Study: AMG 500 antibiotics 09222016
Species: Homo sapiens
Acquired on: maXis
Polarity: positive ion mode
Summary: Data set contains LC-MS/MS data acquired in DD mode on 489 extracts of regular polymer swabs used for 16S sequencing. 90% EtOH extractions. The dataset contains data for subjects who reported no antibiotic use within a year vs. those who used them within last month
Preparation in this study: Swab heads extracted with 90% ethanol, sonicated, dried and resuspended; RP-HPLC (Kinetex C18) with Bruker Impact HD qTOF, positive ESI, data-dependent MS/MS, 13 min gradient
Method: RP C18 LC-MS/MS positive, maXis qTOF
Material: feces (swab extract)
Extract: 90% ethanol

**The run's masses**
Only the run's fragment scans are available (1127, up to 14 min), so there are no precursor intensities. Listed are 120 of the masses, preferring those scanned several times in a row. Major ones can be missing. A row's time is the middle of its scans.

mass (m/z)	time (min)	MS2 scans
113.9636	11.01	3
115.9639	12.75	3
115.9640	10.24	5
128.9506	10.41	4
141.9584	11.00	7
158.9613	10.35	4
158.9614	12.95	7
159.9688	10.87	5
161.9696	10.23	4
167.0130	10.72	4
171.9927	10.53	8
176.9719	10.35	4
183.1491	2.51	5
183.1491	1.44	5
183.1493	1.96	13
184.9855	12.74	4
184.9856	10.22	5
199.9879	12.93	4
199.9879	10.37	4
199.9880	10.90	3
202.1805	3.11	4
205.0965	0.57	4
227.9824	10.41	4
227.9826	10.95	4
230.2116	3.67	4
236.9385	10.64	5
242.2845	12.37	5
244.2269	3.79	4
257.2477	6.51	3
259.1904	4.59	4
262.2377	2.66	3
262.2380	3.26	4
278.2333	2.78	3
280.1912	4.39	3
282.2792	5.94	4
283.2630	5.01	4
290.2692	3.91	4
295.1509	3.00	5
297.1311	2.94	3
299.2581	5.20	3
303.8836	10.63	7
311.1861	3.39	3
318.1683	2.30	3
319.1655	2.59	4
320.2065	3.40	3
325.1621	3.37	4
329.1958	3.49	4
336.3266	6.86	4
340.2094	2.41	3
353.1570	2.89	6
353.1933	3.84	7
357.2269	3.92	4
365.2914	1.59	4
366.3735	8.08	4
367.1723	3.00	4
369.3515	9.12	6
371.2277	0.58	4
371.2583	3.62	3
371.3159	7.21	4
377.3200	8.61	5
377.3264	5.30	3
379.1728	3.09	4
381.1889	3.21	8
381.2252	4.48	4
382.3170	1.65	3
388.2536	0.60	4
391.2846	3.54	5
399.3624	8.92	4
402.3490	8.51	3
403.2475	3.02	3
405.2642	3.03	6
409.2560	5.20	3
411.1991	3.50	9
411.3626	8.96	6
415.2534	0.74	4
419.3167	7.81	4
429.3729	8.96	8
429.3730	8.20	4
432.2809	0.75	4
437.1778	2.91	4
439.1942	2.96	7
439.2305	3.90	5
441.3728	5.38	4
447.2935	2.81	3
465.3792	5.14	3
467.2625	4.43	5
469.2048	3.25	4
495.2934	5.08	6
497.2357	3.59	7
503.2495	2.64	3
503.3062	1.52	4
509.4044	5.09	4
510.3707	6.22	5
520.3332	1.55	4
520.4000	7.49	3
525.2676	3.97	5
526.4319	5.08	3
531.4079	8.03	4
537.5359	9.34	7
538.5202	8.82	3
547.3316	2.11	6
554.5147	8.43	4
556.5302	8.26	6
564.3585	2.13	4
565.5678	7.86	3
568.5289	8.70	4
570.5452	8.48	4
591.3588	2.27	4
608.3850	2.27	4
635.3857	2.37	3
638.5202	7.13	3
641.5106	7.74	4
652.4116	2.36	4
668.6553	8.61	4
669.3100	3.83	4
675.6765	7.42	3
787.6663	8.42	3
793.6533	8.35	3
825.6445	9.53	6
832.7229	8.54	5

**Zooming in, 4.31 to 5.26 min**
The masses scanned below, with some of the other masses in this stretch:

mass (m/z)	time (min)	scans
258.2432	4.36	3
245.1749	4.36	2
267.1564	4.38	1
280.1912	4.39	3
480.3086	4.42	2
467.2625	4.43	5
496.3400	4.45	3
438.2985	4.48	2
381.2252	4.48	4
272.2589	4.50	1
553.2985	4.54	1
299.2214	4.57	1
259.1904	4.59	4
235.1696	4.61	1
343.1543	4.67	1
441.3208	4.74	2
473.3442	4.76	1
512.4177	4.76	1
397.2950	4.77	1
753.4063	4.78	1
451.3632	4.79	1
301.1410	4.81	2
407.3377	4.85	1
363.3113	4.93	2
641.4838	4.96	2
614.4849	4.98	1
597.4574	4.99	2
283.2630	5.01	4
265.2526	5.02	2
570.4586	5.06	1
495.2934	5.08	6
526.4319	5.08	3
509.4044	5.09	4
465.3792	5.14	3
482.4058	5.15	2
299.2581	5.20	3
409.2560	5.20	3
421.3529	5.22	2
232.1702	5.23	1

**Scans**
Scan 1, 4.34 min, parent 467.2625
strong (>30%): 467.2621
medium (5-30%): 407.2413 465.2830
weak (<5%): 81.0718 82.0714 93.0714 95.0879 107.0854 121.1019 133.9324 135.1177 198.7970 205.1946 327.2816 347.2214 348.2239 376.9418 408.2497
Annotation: Losses from the precursor: C2H4O2 to 407.2413. Tentative composition C23H40NaO8+. This scan alone may not settle the call.

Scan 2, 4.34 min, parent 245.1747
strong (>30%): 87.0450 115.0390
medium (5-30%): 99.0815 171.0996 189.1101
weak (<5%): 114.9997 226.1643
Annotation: Ion C13H25O4+, likely [M+H]+ of C13H24O4; structure open. This scan alone may not settle the call. (p = 0.93).
Structure candidates for C13H24O4 [M+H]+, most likely first: dibutyl pentanedioate, CCCCOC(=O)CCCC(=O)OCCCC (0.10); bis(2-methylpropyl) pentanedioate, CC(C)COC(=O)CCCC(=O)OCC(C)C (0.08); dibutyl 2-methylbutanedioate, CCCCOC(=O)CC(C)C(=O)OCCCC (0.05); not listed (0.77)

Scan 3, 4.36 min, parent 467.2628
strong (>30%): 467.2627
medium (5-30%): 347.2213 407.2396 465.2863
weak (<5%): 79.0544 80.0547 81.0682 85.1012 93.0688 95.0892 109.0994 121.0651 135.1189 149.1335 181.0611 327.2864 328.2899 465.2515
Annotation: Losses from the precursor: C2H4O2 to 407.2396. Tentative composition C23H40NaO8+. This scan alone may not settle the call. (p = 0.79)

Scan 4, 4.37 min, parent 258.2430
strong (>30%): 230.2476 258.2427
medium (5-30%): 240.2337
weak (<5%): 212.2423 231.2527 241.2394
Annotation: Losses from the precursor: CO to 230.2476. Tentative composition C15H32NO2+. This scan alone may not settle the call. (p = 0.75)

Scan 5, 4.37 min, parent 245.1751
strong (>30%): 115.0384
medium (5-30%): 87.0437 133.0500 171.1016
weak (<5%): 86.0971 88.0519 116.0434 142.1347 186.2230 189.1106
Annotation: Fragment formulas: 171.1016 C9H15O3+, 133.0500 C5H9O4+, 115.0384 C5H7O3+, 87.0437 C4H7O2+. Ion C13H25O4+, likely [M+H]+ of C13H24O4; structure open. (p = 0.78)

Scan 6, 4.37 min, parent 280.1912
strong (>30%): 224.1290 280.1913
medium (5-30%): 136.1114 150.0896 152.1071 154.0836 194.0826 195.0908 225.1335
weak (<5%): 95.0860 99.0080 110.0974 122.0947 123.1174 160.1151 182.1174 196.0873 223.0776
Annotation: Losses from the precursor: C4H8 to 224.1290. The ion is C16H26NO3+. This scan alone may not settle the call. (p = 0.96)

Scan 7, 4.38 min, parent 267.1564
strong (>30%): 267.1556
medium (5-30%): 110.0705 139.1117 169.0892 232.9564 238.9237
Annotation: Elutes with scan 2, and together they fit one molecule, C13H24O4, as [M+H]+ there and [M+Na]+ here. The ion is then C13H24NaO4+.

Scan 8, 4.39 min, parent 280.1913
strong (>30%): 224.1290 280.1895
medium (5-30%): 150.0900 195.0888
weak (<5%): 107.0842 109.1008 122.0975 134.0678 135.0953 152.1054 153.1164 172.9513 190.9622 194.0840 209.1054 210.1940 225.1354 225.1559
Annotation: Losses from the precursor: C4H8 to 224.1290. Ion C16H26NO3+, likely [M+H]+ of C16H25NO3; structure open. This scan alone may not settle the call. (p = 0.70)

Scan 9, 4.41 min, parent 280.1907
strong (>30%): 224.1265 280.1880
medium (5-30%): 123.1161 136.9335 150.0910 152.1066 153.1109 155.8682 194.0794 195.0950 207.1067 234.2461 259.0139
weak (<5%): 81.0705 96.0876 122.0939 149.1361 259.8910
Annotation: By mass alone: 123.1161 C9H15+, 81.0705 C6H9+.

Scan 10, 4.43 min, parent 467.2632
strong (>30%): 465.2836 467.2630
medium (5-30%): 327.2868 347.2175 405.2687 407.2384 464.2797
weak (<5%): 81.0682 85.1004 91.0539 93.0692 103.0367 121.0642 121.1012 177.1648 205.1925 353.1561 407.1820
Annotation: Tentative composition C23H40NaO8+. This scan alone may not settle the call.

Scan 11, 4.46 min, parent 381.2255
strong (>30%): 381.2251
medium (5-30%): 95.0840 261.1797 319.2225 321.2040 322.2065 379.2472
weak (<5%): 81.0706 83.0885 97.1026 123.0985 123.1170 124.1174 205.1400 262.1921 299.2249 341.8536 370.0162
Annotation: Losses from the precursor: C2H4O2 to 321.2040. Tentative composition C19H34NaO6+. This scan alone may not settle the call.

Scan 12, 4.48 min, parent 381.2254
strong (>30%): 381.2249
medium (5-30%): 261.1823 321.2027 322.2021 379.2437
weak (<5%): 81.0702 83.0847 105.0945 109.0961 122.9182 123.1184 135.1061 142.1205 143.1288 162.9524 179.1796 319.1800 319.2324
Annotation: Losses from the precursor: C2H4O2 to 321.2027. Tentative composition C19H34NaO6+. This scan alone may not settle the call. (p = 0.81)

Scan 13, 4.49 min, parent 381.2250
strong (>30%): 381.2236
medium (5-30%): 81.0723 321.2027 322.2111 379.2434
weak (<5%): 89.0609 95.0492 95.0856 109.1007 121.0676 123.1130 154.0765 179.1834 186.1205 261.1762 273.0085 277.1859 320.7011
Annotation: Losses from the precursor: C2H4O2 to 321.2027. Fragments: 321.2027 C17H30NaO4+, 109.1007 C8H13+, 95.0856 C7H11+. Tentative composition C19H34NaO6+.

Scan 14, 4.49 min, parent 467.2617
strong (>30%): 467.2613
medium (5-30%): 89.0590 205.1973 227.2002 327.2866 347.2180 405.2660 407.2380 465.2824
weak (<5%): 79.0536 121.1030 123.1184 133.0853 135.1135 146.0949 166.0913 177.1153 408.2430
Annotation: Tentative composition C23H40NaO8+. This scan alone may not settle the call.

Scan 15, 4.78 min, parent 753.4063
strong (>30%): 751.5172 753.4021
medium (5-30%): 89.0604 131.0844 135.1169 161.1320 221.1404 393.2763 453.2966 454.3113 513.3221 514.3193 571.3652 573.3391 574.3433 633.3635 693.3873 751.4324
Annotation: Losses from the precursor: C2H4O2 to 693.3873. By mass alone: 161.1320 C12H17+, 135.1169 C10H15+, 89.0604 C4H9O2+.

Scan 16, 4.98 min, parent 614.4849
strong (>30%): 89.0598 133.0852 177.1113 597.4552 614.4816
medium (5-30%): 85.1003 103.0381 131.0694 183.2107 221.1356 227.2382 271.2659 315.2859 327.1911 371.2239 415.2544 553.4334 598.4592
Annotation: Assigned product ions: 133.0852 C6H13O3+, 89.0598 C4H9O2+. Tentatively CCCCCCCCCCCCCOCCOCCOCCOCCOCCOCCOCCOCCOCCO or a related isomer (C31H64O10, [M+NH4]+). (p = 0.51).
Structure candidates for C31H64O10 [M+NH4]+, most likely first: CCCCCCCCCCCCCOCCOCCOCCOCCOCCOCCOCCOCCOCCO (0.37); CC(C)CCCCCCCCCCOCCOCCOCCOCCOCCOCCOCCOCCOCCO (0.06); CCCCCCCCCCC(C)COCCOCCOCCOCCOCCOCCOCCOCCOCCO (0.04); not listed (0.53)

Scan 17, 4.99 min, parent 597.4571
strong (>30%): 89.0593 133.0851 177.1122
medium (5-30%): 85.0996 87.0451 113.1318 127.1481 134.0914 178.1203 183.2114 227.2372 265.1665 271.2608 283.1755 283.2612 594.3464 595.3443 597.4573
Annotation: Comes out with scan 16, and together they fit one molecule, C31H64O10, as [M+NH4]+ there and [M+H]+ here. So this ion is probably C31H65O10+.
Structure candidates for C31H64O10 [M+H]+, most likely first: CCCCCCCCCCCCCOCCOCCOCCOCCOCCOCCOCCOCCOCCO (0.26); CC(C)CCCCCCCCCCOCCOCCOCCOCCOCCOCCOCCOCCOCCO (0.04); CCCCCCCCCCC(C)COCCOCCOCCOCCOCCOCCOCCOCCOCCO (0.03); not listed (0.67)

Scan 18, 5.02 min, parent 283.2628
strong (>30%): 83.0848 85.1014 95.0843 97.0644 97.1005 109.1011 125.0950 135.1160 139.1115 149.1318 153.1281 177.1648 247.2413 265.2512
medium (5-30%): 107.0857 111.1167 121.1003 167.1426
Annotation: The ion is C18H35O2+. (p = 1.00)

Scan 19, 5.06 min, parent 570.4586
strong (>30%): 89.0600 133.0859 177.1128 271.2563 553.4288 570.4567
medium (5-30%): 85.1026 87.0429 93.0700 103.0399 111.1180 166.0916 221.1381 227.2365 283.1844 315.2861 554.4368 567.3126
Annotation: Fragments: 553.4288 C29H61O9+, 227.2365 C15H31O+, 221.1381 C10H21O5+, 177.1128 C8H17O4+, 133.0859 C6H13O3+, 89.0600 C4H9O2+. Tentative composition C29H64NO9+. (p = 0.58).
Structure candidates for C29H60O9 [M+NH4]+, most likely first: CCCCCCCCCCCCCOCCOCCOCCOCCOCCOCCOCCOCCO (0.15); CC(C)CCCCCCCCCCOCCOCCOCCOCCOCCOCCOCCOCCO (0.04); not listed (0.81)

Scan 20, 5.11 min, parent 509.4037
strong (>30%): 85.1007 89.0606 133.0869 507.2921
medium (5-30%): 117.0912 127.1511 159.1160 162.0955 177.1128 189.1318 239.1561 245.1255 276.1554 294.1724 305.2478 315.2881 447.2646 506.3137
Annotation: Tentative composition C27H57O8+.

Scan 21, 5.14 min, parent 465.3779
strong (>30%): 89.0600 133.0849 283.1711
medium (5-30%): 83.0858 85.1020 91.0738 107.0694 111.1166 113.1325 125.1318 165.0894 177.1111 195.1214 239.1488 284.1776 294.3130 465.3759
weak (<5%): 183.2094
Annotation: Ion C25H53O7+, likely [M+H]+ of C25H52O7; structure open. (p = 0.94).
Structure candidates for C25H52O7 [M+H]+, most likely first: CCCCCCCCCCCCCOCCOCCOCCOCCOCCOCCO (0.38); CC(C)CCCCCCCCCCOCCOCCOCCOCCOCCOCCO (0.06); not listed (0.56)

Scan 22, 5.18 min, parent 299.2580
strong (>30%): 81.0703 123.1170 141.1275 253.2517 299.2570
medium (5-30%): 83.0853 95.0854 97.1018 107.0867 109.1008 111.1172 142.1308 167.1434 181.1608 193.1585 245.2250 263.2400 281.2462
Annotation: Assigned product ions: 253.2517 C17H33O+, 141.1275 C9H17O+. The ion is C18H35O3+. (p = 1.00) Class: Fatty Acyls.

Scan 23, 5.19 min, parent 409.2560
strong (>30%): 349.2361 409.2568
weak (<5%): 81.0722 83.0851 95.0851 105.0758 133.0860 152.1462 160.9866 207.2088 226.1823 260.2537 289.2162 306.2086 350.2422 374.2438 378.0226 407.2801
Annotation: Losses from the precursor: C2H4O2 to 349.2361. Peaks explained: 289.2162 C19H29O2+, 95.0851 C7H11+, 83.0851 C6H11+. Ion C21H38NaO6+, likely [M+Na]+ of C21H38O6; structure open. (p = 0.70)

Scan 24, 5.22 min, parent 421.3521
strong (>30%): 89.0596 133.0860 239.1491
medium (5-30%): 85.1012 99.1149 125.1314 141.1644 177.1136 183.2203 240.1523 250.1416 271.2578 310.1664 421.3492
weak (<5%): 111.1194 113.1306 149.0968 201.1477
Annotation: Level 3: related to the [M+H]+ ion of Laureth-5, CCCCCCCCCCCCOCCOCCOCCOCCOCCO, with +CH2 (+14.0157 Da). (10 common, 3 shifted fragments) Ion C23H49O6+, neutral C23H48O6. The formula is firmer than the structure.

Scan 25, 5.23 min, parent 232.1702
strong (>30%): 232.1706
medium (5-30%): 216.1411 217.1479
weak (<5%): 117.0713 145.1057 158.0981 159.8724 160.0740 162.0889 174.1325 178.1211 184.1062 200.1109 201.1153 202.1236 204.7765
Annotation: Tentative composition C15H22NO+.

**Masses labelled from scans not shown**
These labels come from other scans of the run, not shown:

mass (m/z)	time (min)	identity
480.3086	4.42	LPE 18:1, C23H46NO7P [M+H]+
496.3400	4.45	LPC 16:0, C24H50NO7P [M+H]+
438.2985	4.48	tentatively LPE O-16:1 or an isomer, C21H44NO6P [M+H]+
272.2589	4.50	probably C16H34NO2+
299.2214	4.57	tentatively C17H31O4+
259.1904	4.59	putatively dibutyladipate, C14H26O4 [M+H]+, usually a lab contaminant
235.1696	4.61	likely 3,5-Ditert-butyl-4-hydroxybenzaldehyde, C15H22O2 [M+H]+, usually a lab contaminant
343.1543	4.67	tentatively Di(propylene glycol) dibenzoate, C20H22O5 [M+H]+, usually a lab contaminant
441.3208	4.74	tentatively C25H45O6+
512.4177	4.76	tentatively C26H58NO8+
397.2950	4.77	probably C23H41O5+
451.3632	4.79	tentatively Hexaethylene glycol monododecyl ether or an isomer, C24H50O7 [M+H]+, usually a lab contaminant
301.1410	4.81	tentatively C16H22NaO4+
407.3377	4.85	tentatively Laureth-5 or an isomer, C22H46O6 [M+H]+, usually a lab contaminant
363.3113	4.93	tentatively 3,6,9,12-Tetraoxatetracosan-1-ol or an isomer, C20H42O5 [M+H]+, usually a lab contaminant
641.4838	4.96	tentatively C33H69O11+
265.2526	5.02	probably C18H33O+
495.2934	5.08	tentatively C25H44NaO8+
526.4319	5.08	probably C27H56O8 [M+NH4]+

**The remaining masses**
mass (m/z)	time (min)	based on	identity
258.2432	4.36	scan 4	tentatively C15H32NO2+
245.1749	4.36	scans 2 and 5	probably C13H24O4 [M+H]+
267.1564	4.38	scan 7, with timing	probably [M+Na]+ of the molecule that gives 245.1749 (C13H24O4)
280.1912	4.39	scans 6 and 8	probably C16H25NO3 [M+H]+
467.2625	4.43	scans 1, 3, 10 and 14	tentatively C23H40NaO8+
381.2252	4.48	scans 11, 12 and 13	tentatively C19H34NaO6+
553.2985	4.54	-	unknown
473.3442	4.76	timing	probably [M+Na]+ of the molecule that gives 451.3632 (tentatively Hexaethylene glycol monododecyl ether or an isomer), usually a lab contaminant
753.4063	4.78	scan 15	unknown
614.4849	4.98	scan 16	tentatively CCCCCCCCCCCCCOCCOCCOCCOCCOCCOCCOCCOCCOCCO or an isomer, C31H64O10 [M+NH4]+, usually a lab contaminant
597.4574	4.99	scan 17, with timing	probably [M+H]+ of the molecule that gives 614.4849 (tentatively CCCCCCCCCCCCCOCCOCCOCCOCCOCCOCCOCCOCCOCCO or an isomer), usually a lab contaminant
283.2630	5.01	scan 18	C18H35O2+
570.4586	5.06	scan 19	tentatively C29H64NO9+
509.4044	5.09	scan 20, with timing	probably [M+H]+ of the molecule that gives 526.4319 (C27H56O8)
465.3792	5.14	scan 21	probably C25H52O7 [M+H]+, in a PEG-type series, so probably a contaminant
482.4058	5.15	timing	probably [M+NH4]+ of the molecule that gives 465.3792 (C25H52O7), in a PEG-type series, so probably a contaminant
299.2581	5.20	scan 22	C18H35O3+
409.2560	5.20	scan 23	probably C21H38O6 [M+Na]+
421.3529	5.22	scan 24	probably C23H48O6 [M+H]+, in a PEG-type series, so probably a contaminant
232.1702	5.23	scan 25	tentatively C15H22NO+

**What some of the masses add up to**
- At 4.36 min, 2 masses probably come from one molecule, C13H24O4: 245.1749 [M+H]+ and 267.1564 [M+Na]+.
- At 4.79 min, 2 masses probably come from one molecule, tentatively Hexaethylene glycol monododecyl ether or an isomer (C24H50O7), usually a lab contaminant: 451.3632 [M+H]+ and 473.3442 [M+Na]+.
- At 4.98 min, 2 masses probably come from one molecule, tentatively CCCCCCCCCCCCCOCCOCCOCCOCCOCCOCCOCCOCCOCCO or an isomer (C31H64O10), usually a lab contaminant: 614.4849 [M+NH4]+ and 597.4574 [M+H]+.
- At 5.08 min, 2 masses probably come from one molecule, C27H56O8: 526.4319 [M+NH4]+ and 509.4044 [M+H]+.
- At 5.14 min, 2 masses probably come from one molecule, C25H52O7, in a PEG-type series, so probably a contaminant: 465.3792 [M+H]+ and 482.4058 [M+NH4]+.